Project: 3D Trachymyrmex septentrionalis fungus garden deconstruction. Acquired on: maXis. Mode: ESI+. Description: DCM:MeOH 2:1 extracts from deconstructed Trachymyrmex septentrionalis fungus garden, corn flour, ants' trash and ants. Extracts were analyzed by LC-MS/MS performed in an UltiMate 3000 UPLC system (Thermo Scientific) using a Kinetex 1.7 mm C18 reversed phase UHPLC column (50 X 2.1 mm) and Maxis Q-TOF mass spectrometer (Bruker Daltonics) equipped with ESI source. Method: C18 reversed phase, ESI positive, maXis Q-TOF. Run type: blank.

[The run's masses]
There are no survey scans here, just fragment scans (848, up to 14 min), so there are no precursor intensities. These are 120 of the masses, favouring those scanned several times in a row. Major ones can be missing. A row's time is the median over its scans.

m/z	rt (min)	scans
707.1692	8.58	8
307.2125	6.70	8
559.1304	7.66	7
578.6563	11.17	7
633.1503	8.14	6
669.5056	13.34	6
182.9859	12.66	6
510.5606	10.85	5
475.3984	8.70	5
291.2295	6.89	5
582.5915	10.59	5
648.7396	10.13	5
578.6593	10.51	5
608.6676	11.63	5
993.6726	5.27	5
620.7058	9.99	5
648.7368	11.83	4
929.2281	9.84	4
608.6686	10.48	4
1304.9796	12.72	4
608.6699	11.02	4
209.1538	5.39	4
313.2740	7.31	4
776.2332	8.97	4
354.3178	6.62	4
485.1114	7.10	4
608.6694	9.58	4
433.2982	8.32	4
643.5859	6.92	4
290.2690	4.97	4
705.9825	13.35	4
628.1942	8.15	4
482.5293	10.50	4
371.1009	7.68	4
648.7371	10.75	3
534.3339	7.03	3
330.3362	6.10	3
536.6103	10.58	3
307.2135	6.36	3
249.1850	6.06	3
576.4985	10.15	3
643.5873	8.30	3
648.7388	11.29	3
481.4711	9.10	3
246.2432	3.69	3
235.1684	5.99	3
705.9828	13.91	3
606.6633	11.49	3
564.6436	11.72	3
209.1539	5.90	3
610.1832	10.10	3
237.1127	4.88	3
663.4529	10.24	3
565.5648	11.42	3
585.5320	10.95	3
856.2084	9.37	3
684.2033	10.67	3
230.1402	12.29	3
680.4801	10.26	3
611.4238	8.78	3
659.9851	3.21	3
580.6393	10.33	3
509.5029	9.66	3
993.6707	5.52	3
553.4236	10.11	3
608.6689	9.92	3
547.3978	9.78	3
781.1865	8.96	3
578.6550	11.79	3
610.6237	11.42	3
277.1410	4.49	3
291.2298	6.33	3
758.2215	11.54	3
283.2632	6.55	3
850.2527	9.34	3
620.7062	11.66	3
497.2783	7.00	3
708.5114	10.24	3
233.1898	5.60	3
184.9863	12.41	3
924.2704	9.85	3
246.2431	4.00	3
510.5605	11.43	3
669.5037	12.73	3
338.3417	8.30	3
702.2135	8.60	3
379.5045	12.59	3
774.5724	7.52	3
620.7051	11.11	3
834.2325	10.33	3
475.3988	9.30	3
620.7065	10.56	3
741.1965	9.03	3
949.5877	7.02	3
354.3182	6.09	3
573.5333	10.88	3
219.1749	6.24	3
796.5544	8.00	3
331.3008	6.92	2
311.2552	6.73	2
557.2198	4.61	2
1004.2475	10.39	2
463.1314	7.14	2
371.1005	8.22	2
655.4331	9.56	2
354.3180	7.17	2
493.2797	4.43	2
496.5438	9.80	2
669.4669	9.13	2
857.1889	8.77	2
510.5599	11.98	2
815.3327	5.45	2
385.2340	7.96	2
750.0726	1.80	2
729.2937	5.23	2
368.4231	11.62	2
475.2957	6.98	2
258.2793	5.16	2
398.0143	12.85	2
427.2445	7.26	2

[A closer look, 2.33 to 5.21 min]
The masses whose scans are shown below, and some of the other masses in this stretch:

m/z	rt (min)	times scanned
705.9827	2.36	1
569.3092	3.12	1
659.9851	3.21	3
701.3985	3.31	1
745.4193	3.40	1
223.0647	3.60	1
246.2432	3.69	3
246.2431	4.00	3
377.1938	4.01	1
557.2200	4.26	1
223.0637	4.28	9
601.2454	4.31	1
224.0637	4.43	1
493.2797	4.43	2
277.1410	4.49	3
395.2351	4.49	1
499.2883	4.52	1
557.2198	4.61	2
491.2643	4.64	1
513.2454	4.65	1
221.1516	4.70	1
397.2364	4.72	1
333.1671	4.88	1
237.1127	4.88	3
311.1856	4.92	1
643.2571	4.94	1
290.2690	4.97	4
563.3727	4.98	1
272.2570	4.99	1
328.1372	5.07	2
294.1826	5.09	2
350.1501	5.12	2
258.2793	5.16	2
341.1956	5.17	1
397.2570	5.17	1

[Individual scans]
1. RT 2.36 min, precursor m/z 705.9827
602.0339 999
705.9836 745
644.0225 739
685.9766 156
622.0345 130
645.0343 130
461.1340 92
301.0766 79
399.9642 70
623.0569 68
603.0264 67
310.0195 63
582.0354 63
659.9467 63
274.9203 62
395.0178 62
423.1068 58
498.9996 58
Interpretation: Precursor loses HF to 685.9766.

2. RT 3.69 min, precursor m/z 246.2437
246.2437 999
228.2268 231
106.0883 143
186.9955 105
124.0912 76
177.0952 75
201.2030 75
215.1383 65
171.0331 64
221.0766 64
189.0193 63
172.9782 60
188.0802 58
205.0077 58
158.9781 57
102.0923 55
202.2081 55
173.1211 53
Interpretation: Tentative composition C14H32NO2+. A better scan would help confirm this.

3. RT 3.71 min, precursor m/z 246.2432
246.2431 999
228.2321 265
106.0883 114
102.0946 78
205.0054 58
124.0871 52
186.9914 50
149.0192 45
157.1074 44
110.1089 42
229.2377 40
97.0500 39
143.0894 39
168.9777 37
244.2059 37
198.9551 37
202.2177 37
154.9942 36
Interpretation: Tentative composition C14H32NO2+.

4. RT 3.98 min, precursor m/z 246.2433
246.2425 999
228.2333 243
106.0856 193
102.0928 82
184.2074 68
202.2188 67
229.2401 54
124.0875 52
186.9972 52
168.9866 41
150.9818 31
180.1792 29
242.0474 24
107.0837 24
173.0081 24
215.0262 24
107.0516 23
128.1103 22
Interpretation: Tentative composition C14H32NO2+.
Assigned peaks:
246.2425 precursor
228.2333 C14H30NO+
184.2074 C12H26N+
106.0856 C4H12NO2+
102.0928 C5H12NO+

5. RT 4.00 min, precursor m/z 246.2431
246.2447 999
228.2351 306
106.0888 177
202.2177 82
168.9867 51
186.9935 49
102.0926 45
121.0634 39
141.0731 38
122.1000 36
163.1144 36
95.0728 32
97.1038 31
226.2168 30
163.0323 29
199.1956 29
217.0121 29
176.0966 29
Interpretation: The ion is C14H32NO2+.

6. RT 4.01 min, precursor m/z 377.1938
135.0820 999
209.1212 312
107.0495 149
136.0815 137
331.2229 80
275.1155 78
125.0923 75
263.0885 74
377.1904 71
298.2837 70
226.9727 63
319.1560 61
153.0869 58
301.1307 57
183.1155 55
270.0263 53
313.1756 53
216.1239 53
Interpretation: [M+H]+ of C21H28O6, probably Bisphenol A bis(2,3-dihydroxypropyl) ether, CC(C)(c1ccc(OCC(O)CO)cc1)c1ccc(OCC(O)CO)cc1.
Assigned peaks:
319.1560 C18H23O5+
135.0820 C9H11O+
107.0495 C7H7O+
Structure candidates for C21H28O6 [M+H]+, most likely first:
Bisphenol A bis(2,3-dihydroxypropyl) ether, CC(C)(c1ccc(OCC(O)CO)cc1)c1ccc(OCC(O)CO)cc1: 83%
something else: 17%

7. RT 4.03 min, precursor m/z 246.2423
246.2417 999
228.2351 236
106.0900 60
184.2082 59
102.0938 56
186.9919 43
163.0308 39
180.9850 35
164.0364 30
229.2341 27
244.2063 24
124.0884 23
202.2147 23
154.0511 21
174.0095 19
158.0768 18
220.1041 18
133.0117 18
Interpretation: No confident match or formula.

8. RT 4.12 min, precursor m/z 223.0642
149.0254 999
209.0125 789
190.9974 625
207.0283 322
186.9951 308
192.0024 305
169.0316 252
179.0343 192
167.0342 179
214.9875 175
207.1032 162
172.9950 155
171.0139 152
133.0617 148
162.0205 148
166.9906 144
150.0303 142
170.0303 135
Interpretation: Unassigned.

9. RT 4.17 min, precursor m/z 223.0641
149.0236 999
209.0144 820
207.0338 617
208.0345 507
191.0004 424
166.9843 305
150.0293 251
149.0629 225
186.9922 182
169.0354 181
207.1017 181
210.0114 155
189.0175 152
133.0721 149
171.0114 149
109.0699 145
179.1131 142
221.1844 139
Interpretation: Not annotated.

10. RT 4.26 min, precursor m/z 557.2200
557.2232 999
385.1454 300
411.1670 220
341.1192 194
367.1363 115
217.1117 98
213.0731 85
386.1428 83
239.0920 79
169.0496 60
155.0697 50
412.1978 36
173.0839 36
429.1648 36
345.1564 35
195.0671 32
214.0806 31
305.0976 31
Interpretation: C24H38NaO13+; most likely C24H38O13 as [M+Na]+. No structure assigned. Class: Carboxylic acids and derivatives.
Assigned peaks:
557.2232 precursor
411.1670 C20H27O9+
367.1363 C16H24NaO8+
345.1564 C16H25O8+
305.0976 C23H13O+
239.0920 C12H15O5+
213.0731 C8H14NaO5+
195.0671 C10H11O4+
169.0496 C8H9O4+
Structure candidates for C24H38O13 [M+Na]+, most likely first:
O=C(O)CCCCC(=O)OCCOC(=O)CCCCC(=O)OCCOC(=O)CCCCC(=O)OCCO (in silico): 17%
something else: 83%

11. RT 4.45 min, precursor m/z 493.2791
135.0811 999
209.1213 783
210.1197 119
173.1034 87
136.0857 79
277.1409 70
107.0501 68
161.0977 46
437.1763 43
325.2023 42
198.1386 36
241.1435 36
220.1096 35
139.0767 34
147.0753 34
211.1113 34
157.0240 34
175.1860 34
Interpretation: Low-mass fragments fit 173.1034 C6H13N4O2+, 107.0501 C7H7O+.

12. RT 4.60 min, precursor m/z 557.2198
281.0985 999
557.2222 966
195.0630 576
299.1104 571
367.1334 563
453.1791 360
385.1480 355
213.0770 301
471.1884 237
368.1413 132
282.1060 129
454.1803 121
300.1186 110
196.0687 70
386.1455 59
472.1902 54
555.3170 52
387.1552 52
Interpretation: [M+Na]+ of C24H38O13, probably CC(O)CC(=O)OC(C)CC(=O)OC(C)CC(=O)OC(C)CC(=O)OC(C)CC(=O)OC(C)CC(=O)O. Class: Carboxylic acids and derivatives.
Assigned peaks:
557.2222 precursor
453.1791 C22H29O10+
299.1104 C12H20NaO7+
282.1060 C21H14O+•
281.0985 C21H13O+
213.0770 C10H13O5+
195.0630 C8H12NaO4+
Structure candidates for C24H38O13 [M+Na]+, most likely first:
CC(O)CC(=O)OC(C)CC(=O)OC(C)CC(=O)OC(C)CC(=O)OC(C)CC(=O)OC(C)CC(=O)O: 77%
something else: 23%

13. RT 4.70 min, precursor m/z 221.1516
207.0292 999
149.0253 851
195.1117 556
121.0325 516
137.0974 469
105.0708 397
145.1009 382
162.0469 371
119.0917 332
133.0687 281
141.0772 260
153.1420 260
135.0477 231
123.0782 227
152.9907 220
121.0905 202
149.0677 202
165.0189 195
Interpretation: No annotation.

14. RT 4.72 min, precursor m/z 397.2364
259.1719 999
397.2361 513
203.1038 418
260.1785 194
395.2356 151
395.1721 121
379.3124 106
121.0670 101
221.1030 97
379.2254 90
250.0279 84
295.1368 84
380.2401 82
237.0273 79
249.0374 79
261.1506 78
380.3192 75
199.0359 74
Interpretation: The ion is C25H33O4+.
Assigned peaks:
397.2361 precursor
261.1506 C16H21O3+
260.1785 C17H24O2+•
259.1719 C17H23O2+
Structure candidates for C25H32O4 [M+H]+, most likely first:
COc1cc2c(cc1OC)C1(CC2(C)C)CC(C)(C)c2cc(OC)c(OC)cc21: 15%
COc1cc2c(cc1C)OC1(CC2(C)C)CC(C)(C)c2cc(OC)c(C)cc2O1: 7%
something else: 78%

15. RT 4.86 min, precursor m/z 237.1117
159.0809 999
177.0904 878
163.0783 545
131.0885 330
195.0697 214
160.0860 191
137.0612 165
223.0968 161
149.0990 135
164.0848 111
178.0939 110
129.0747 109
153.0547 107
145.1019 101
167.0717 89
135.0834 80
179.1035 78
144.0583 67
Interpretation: Precursor loses C2H4O2 to 177.0904. Low-mass fragments fit 145.1019 C11H13+, 137.0612 C8H9O2+.

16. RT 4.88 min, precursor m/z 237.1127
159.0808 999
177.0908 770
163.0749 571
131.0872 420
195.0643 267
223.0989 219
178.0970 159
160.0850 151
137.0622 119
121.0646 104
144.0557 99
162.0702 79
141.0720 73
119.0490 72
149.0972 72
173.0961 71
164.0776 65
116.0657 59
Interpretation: Candidate ion formulas, none certain: C13H17O4+ 0.63. The first would be C13H16O4 as [M+H]+. Assuming C13H17O4+: assigned product ions: 177.0908 C11H13O2+, 173.0961 C12H13O+, 163.0749 C10H11O2+, 159.0808 C11H11O+, 149.0972 C10H13O+, 121.0646 C8H9O+, 119.0490 C8H7O+.

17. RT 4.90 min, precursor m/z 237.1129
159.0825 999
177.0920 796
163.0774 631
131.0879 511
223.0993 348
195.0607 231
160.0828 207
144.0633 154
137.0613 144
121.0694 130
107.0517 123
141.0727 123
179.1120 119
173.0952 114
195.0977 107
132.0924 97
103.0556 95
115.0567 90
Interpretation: Precursor loses C2H4O2 to 177.0920. Low-mass fragments fit 137.0613 C8H9O2+, 103.0556 C8H7+.

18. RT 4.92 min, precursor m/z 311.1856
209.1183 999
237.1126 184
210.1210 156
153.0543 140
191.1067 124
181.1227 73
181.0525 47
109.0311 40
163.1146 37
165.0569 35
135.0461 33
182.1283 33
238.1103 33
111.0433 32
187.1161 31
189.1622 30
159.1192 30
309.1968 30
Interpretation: Tentative composition C17H27O5+. This spectrum alone may not be enough to confirm it.
Assigned peaks:
237.1126 C13H17O4+
209.1183 C12H17O3+
191.1067 C12H15O2+
181.1227 C11H17O2+
153.0543 C8H9O3+

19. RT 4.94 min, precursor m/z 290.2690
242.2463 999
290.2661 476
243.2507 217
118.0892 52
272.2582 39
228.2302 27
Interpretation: Tentative composition C16H36NO3+. A better scan would help confirm this.

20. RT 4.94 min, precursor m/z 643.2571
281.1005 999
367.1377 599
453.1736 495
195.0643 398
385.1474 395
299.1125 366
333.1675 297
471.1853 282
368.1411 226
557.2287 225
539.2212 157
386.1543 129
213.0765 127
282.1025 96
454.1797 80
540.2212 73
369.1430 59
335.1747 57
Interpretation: [M+Na]+ of C28H44O15, probably CC(O)CC(=O)OC(C)CC(=O)OC(C)CC(=O)OC(C)CC(=O)OC(C)CC(=O)OC(C)CC(=O)OC(C)CC(=O)O. Class: Carboxylic acids and derivatives.
Assigned peaks:
557.2287 C26H37O13+
453.1736 C20H30NaO10+
385.1474 C16H26NaO9+
333.1675 C17H26NaO5+
281.1005 C12H18NaO6+
213.0765 C10H13O5+
195.0643 C8H12NaO4+
Structure candidates for C28H44O15 [M+Na]+, most likely first:
CC(O)CC(=O)OC(C)CC(=O)OC(C)CC(=O)OC(C)CC(=O)OC(C)CC(=O)OC(C)CC(=O)OC(C)CC(=O)O: 78%
something else: 22%

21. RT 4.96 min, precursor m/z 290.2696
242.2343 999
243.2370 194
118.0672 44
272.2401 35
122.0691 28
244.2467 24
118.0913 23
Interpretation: Tentative composition C16H36NO3+. A better scan would help confirm this. Much of the strong signal is not assigned to this ion.

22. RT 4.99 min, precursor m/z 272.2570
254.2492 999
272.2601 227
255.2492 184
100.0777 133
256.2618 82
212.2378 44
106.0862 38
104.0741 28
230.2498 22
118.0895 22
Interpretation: C16H34NO2+; most likely C16H33NO2 as [M+H]+. No structure assigned.
Assigned peaks:
272.2601 precursor
254.2492 C16H32NO+
212.2378 C14H30N+
Structure candidates for C16H33NO2 [M+H]+, most likely first:
CCCCCCCCCCCCN1CCOC(O)C1 (in silico): 11%
something else: 89%

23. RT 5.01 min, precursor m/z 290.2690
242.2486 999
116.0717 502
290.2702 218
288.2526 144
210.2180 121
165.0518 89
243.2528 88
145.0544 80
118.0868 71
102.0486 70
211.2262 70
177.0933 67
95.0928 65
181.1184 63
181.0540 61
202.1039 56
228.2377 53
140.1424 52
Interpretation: C16H36NO3+; most likely C16H35NO3 as [M+H]+. No structure assigned.
Assigned peaks:
290.2702 precursor
242.2486 C15H32NO+
118.0868 C5H12NO2+
116.0717 C5H10NO2+

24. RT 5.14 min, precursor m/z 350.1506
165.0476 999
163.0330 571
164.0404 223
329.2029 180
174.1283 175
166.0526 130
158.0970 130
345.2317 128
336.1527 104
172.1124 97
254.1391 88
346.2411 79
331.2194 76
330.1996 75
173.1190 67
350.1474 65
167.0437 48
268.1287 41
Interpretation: Low-mass fragments fit 174.1283 C12H16N+, 172.1124 C12H14N+, 158.0970 C11H12N+.

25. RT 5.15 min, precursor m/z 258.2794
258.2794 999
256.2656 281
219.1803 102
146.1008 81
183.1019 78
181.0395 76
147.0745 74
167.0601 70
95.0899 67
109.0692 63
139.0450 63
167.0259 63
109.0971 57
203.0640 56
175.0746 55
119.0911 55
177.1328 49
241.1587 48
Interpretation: Tentative composition C16H36NO+.

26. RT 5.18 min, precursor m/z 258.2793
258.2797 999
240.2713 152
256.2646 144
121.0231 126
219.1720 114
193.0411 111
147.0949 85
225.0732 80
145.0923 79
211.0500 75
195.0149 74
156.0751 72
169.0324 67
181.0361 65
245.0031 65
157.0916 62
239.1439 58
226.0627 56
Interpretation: Tentative composition C16H36NO+.

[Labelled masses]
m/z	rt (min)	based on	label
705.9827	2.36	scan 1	unassigned
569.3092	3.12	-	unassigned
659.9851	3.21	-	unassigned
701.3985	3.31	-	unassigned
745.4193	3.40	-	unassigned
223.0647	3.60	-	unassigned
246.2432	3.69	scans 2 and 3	tentatively C14H32NO2+
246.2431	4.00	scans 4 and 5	tentatively C14H32NO2+
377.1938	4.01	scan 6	likely Bisphenol A bis(2,3-dihydroxypropyl) ether, C21H28O6 [M+H]+, usually a lab contaminant
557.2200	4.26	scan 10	probably C24H38O13 [M+Na]+
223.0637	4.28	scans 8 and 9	unassigned
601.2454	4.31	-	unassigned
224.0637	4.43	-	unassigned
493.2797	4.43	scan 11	unassigned
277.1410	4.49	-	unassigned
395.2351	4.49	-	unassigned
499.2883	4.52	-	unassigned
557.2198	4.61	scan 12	likely CC(O)CC(=O)OC(C)CC(=O)OC(C)CC(=O)OC(C)CC(=O)OC(C)CC(=O)OC(C)CC(=O)O, C24H38O13 [M+Na]+, usually a lab contaminant
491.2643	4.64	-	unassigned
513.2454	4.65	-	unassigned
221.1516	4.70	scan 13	unassigned
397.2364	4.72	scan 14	C25H33O4+
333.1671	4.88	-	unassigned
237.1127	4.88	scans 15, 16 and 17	unassigned
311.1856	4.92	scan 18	tentatively C17H27O5+
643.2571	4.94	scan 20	likely CC(O)CC(=O)OC(C)CC(=O)OC(C)CC(=O)OC(C)CC(=O)OC(C)CC(=O)OC(C)CC(=O)OC(C)CC(=O)O, C28H44O15 [M+Na]+, usually a lab contaminant
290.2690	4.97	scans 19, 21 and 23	probably C16H35NO3 [M+H]+
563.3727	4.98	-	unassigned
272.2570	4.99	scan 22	probably C16H33NO2 [M+H]+
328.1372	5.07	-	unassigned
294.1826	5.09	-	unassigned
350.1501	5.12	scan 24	unassigned
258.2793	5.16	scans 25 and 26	tentatively C16H36NO+
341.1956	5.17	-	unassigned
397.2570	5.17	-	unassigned